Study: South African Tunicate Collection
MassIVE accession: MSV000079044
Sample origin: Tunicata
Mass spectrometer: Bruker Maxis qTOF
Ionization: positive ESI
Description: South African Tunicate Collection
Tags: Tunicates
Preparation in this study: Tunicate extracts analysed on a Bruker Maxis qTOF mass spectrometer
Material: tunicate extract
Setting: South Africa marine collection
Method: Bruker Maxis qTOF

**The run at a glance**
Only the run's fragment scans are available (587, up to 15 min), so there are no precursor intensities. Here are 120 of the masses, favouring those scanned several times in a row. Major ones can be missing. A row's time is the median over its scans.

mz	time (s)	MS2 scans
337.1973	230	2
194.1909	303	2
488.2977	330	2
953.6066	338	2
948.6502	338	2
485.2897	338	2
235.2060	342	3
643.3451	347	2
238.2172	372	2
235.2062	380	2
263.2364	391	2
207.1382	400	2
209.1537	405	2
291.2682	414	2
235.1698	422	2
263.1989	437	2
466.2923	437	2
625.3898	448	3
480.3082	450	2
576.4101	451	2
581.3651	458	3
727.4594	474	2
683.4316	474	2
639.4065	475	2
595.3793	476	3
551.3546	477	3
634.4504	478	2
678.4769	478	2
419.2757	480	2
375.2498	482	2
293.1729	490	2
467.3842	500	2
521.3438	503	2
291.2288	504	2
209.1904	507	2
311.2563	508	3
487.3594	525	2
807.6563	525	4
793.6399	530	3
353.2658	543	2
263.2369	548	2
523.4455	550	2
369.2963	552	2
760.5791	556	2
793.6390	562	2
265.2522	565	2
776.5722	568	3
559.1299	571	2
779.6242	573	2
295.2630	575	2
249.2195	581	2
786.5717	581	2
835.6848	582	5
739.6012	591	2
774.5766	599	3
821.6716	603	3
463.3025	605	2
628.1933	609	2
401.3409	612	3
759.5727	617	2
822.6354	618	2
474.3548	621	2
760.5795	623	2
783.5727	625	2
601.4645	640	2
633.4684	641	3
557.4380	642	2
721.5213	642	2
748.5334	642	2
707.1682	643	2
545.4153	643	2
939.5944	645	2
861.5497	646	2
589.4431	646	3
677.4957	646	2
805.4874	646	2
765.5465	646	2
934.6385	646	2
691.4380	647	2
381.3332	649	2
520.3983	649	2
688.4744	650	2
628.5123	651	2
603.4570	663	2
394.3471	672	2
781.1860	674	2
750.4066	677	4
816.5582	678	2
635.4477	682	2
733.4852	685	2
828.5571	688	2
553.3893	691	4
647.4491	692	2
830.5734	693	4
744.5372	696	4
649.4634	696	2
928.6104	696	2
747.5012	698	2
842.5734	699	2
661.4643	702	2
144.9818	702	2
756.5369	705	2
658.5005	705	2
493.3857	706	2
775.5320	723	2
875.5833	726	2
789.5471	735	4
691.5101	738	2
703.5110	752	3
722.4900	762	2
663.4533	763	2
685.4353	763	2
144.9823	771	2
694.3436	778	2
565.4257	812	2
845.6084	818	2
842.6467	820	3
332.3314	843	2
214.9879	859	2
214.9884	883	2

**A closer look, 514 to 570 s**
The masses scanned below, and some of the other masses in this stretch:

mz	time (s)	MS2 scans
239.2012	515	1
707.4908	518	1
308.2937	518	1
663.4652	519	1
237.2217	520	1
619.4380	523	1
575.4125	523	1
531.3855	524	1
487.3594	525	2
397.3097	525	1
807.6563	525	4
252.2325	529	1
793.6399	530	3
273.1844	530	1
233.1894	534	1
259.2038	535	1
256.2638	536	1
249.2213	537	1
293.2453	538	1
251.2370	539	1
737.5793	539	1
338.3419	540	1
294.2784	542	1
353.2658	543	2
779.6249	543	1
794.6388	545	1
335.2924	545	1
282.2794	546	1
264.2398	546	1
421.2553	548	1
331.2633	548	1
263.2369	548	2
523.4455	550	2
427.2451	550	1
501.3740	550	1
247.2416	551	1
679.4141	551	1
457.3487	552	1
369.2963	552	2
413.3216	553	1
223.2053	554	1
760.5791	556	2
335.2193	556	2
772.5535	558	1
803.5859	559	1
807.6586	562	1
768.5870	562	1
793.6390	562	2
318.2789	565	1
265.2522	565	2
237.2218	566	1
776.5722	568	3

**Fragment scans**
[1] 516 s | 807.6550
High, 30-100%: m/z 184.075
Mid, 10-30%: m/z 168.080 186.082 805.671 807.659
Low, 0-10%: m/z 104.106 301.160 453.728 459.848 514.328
Ion formula probably C44H92N2O8P+. (p = 0.65).
Assigned peaks: 104.106: C5H14NO+; 168.080: C12H10N+; 807.659: C44H92N2O8P+ (precursor)

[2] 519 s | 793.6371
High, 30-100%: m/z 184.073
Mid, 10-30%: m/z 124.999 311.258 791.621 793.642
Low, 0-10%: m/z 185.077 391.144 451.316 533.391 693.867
Ion formula C43H90N2O8P+; adduct and structure open. (p = 0.91). Class: Glycerophospholipids. A better scan would help confirm this.
Assigned peaks: 184.073: C5H15NO4P+; 311.258: C19H35O3+; 793.642: C43H90N2O8P+ (precursor)

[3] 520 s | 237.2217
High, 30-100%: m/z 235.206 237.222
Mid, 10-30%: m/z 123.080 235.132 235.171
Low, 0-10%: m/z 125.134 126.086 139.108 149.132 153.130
Ion formula probably C16H29O+.

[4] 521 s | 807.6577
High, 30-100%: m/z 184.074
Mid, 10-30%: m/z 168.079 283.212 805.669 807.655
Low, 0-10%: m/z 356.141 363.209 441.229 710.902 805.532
Likely formula C44H88NO8P ([M+NH4]+, ion C44H92N2O8P+). (p = 0.79).
Assigned peaks: 168.079: C5H15NO3P+; 184.074: C5H15NO4P+; 807.655: C44H92N2O8P+ (precursor)

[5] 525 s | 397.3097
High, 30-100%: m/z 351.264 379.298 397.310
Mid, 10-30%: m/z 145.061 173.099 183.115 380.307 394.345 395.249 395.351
Ion formula probably C27H41O2+.

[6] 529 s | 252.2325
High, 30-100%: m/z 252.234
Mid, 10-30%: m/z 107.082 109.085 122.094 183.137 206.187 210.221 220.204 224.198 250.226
Ion formula probably C16H30NO+.

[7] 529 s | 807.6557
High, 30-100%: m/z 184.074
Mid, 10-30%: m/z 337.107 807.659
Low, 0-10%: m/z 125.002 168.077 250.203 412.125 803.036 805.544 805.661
Ion formula probably C44H92N2O8P+. (p = 0.90).
Assigned peaks: 184.074: C5H15NO4P+; 250.203: C12H28NO4+; 807.659: C44H92N2O8P+ (precursor)

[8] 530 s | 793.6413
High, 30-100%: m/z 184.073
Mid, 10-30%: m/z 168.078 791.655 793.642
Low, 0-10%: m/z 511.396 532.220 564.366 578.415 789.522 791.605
Ion formula probably C43H90N2O8P+. (p = 0.75).
Assigned peaks: 168.078: C5H15NO3P+; 184.073: C5H15NO4P+; 578.415: C30H61NO7P+; 793.642: C43H90N2O8P+ (precursor)

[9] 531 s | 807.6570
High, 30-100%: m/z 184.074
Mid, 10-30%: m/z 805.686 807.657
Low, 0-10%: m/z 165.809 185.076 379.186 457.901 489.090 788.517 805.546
Ion formula probably C44H92N2O8P+. (p = 0.79).
Assigned peaks: 184.074: C5H15NO4P+; 807.657: C44H92N2O8P+ (precursor)

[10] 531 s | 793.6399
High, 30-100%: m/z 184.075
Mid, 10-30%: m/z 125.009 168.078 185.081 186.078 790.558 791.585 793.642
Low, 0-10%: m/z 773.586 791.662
Ion formula probably C43H90N2O8P+. (p = 0.65).
Assigned peaks: 168.078: C5H15NO3P+; 793.642: C43H90N2O8P+ (precursor)

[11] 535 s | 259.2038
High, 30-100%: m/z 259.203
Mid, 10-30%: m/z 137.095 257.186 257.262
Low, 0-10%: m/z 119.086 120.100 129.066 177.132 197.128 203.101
Ion formula probably C16H28NaO+. This ion alone may not settle the call.

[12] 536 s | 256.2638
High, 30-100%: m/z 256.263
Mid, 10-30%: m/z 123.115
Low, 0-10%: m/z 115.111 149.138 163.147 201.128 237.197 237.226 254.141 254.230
Ion formula probably C16H34NO+. A better scan would help confirm this.

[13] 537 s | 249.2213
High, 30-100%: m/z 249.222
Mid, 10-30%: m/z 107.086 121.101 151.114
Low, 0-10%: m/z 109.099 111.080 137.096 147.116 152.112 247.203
Ion formula C17H29O+; adduct and structure open.

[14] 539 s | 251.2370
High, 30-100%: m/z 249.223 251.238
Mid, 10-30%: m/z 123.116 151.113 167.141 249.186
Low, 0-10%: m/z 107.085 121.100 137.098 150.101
Ion formula C17H31O+; adduct and structure open.

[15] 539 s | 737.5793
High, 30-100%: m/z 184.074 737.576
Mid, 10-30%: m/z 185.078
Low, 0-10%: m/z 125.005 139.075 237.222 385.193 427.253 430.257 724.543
Likely formula C39H78NO8P ([M+NH4]+, ion C39H82N2O8P+). (p = 0.75). Class: Glycerophospholipids.
Assigned peaks: 139.075: C8H11O2+; 184.074: C5H15NO4P+; 237.222: C16H29O+; 430.257: C18H41NO8P+; 737.576: C39H82N2O8P+ (precursor)

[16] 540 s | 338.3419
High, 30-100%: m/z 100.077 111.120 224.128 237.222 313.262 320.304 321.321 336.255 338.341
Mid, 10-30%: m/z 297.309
Ion formula probably C22H44NO+. A better scan would help confirm this.

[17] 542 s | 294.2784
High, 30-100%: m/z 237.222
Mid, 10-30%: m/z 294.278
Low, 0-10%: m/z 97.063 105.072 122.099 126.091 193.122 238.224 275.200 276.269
Ion formula probably C19H36NO+. (p = 0.84).
Assigned peaks: 126.091: C7H12NO+; 237.222: C16H29O+; 276.269: C19H34N+; 294.278: C19H36NO+ (precursor)

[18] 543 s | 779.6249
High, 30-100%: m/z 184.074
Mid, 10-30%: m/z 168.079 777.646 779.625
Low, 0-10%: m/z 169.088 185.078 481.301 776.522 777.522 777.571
Ion formula probably C42H88N2O8P+. (p = 0.67).
Assigned peaks: 168.079: C5H15NO3P+; 184.074: C5H15NO4P+; 481.301: C22H46N2O7P+; 779.625: C42H88N2O8P+ (precursor)

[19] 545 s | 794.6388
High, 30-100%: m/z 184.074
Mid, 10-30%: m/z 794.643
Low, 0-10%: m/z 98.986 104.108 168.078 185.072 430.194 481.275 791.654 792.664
Ion formula probably C43H90N2O8P+. What was isolated is the M+1 isotope of that ion. (p = 0.62)

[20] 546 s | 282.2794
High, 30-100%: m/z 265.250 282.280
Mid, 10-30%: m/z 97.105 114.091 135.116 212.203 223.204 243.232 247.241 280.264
Ion formula C18H36NO+; adduct and structure open.

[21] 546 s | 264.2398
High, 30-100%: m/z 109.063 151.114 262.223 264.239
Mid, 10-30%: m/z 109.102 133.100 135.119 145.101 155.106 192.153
Ion formula probably C18H31O+. What was isolated is the M+1 isotope of that ion.

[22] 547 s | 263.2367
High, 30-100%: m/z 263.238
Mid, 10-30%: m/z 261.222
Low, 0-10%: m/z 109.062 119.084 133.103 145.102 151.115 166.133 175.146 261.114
Ion formula probably C18H31O+.

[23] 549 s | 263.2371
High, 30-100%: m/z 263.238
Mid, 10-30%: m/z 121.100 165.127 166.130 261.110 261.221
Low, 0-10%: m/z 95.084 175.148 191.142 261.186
Ion formula C18H31O+; adduct and structure open.

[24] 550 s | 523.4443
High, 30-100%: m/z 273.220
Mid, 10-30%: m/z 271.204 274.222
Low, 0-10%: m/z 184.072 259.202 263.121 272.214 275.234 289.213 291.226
Ion formula probably C34H60NaO2+. (p = 0.68).
Assigned peaks: 259.202: C16H28NaO+; 271.204: C17H28NaO+; 289.213: C17H30NaO2+

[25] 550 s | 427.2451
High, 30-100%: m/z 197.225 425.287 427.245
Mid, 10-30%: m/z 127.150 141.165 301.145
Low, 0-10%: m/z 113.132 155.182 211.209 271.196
Ion formula probably C24H36NaO5+.

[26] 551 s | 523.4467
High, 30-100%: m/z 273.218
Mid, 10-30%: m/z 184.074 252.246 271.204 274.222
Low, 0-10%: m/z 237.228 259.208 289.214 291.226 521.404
Ranked ion formulas (unconfirmed): C31H59N2O4+ 0.45.

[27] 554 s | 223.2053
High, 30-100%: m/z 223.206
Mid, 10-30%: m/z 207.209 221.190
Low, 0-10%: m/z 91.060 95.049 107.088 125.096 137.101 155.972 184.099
Ion formula C15H27O+; adduct and structure open.

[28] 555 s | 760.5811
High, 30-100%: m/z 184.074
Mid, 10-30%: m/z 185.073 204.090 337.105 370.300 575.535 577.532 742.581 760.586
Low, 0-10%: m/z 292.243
Level 3: PC 34:1 | C42H82NO8P | [M+H]+.
Assigned peaks: 184.074: C5H15NO4P+; 742.581: C42H81NO7P+; 760.586: C42H83NO8P+ (precursor)

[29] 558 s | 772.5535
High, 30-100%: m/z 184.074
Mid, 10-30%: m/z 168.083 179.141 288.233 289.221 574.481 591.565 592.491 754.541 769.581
Neutral losses: H2O to 754.541, C6H12O6 to 592.491.

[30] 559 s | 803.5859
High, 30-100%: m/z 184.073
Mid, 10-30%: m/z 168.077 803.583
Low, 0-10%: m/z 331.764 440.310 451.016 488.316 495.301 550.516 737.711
Ion formula probably C43H84N2O9P+.
Assigned peaks: 184.073: C5H15NO4P+; 488.316: C25H47NO6P+; 803.583: C43H84N2O9P+ (precursor)

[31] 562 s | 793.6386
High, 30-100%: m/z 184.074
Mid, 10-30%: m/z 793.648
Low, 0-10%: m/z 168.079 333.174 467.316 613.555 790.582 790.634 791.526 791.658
Ion formula probably C43H90N2O8P+. (p = 0.65).
Assigned peaks: 168.079: C5H15NO3P+; 184.074: C5H15NO4P+; 793.648: C43H90N2O8P+ (precursor)

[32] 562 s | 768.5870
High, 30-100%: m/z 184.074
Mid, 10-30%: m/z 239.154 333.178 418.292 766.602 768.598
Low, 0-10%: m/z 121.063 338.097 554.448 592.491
[M+H]+ of PC O-36:4, C44H82NO7P (rule-based lipid annotation).
Assigned peaks: 184.074: C5H15NO4P+; 768.598: C44H83NO7P+ (precursor)

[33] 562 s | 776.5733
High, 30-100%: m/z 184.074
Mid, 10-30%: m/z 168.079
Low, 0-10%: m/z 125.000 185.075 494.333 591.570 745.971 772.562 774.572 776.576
Ion formula probably C42H83NO9P+. A better scan would help confirm this. (p = 0.58).
Assigned peaks: 125.000: C2H6O4P+; 168.079: C5H15NO3P+; 184.074: C5H15NO4P+; 591.570: C39H75O3+; 776.576: C42H83NO9P+ (precursor)

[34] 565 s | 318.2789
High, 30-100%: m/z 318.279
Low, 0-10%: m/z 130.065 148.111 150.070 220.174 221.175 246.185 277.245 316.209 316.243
Ion formula C21H36NO+; adduct and structure open.

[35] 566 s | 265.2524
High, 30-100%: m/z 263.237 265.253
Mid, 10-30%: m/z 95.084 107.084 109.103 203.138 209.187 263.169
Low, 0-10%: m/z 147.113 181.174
Ion formula probably C18H33O+.

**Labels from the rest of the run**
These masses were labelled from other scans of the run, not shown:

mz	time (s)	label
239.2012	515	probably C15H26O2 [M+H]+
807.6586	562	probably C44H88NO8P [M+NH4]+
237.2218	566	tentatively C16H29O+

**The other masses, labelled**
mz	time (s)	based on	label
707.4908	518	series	probably an ethoxylated polymer, in a series 44.026 Da apart in neutral mass
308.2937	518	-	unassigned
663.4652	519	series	probably an ethoxylated polymer, in a series 44.026 Da apart in neutral mass
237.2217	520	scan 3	tentatively C16H29O+
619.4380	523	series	probably an ethoxylated polymer, in a series 44.026 Da apart in neutral mass
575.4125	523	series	probably an ethoxylated polymer, in a series 44.026 Da apart in neutral mass
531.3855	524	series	probably an ethoxylated polymer, in a series 44.026 Da apart in neutral mass
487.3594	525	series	probably an ethoxylated polymer, in a series 44.026 Da apart in neutral mass
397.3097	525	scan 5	tentatively C27H41O2+
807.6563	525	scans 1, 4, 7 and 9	probably C44H88NO8P [M+NH4]+
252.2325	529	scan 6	tentatively C16H30NO+
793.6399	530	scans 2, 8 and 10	probably C43H90N2O8P+
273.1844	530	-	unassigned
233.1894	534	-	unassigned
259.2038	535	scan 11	tentatively C16H28NaO+
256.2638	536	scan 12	tentatively C16H34NO+
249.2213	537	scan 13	probably C17H29O+
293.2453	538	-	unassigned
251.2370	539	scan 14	probably C17H31O+
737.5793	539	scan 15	probably C39H78NO8P [M+NH4]+
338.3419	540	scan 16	tentatively C22H44NO+
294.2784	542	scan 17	tentatively C19H36NO+
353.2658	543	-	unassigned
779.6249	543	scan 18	tentatively C42H88N2O8P+
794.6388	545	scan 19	perhaps an isotope peak of C43H90N2O8P+
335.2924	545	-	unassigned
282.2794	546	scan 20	probably C18H36NO+
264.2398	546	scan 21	perhaps an isotope peak of C18H31O+
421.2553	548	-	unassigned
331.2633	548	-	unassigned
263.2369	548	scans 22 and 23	tentatively C18H31O+
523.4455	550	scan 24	tentatively C34H60NaO2+
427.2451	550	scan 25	tentatively C24H36NaO5+
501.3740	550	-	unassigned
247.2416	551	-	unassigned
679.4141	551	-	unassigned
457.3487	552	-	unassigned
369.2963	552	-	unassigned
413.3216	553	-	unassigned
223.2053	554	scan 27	probably C15H27O+
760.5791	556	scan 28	PC 34:1, C42H82NO8P [M+H]+
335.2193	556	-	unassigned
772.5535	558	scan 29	unassigned
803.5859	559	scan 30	tentatively C43H84N2O9P+
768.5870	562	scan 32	PC O-36:4, C44H82NO7P [M+H]+
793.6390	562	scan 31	tentatively C43H90N2O8P+
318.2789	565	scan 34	probably C21H36NO+
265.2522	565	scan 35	tentatively C18H33O+
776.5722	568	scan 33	tentatively C42H83NO9P+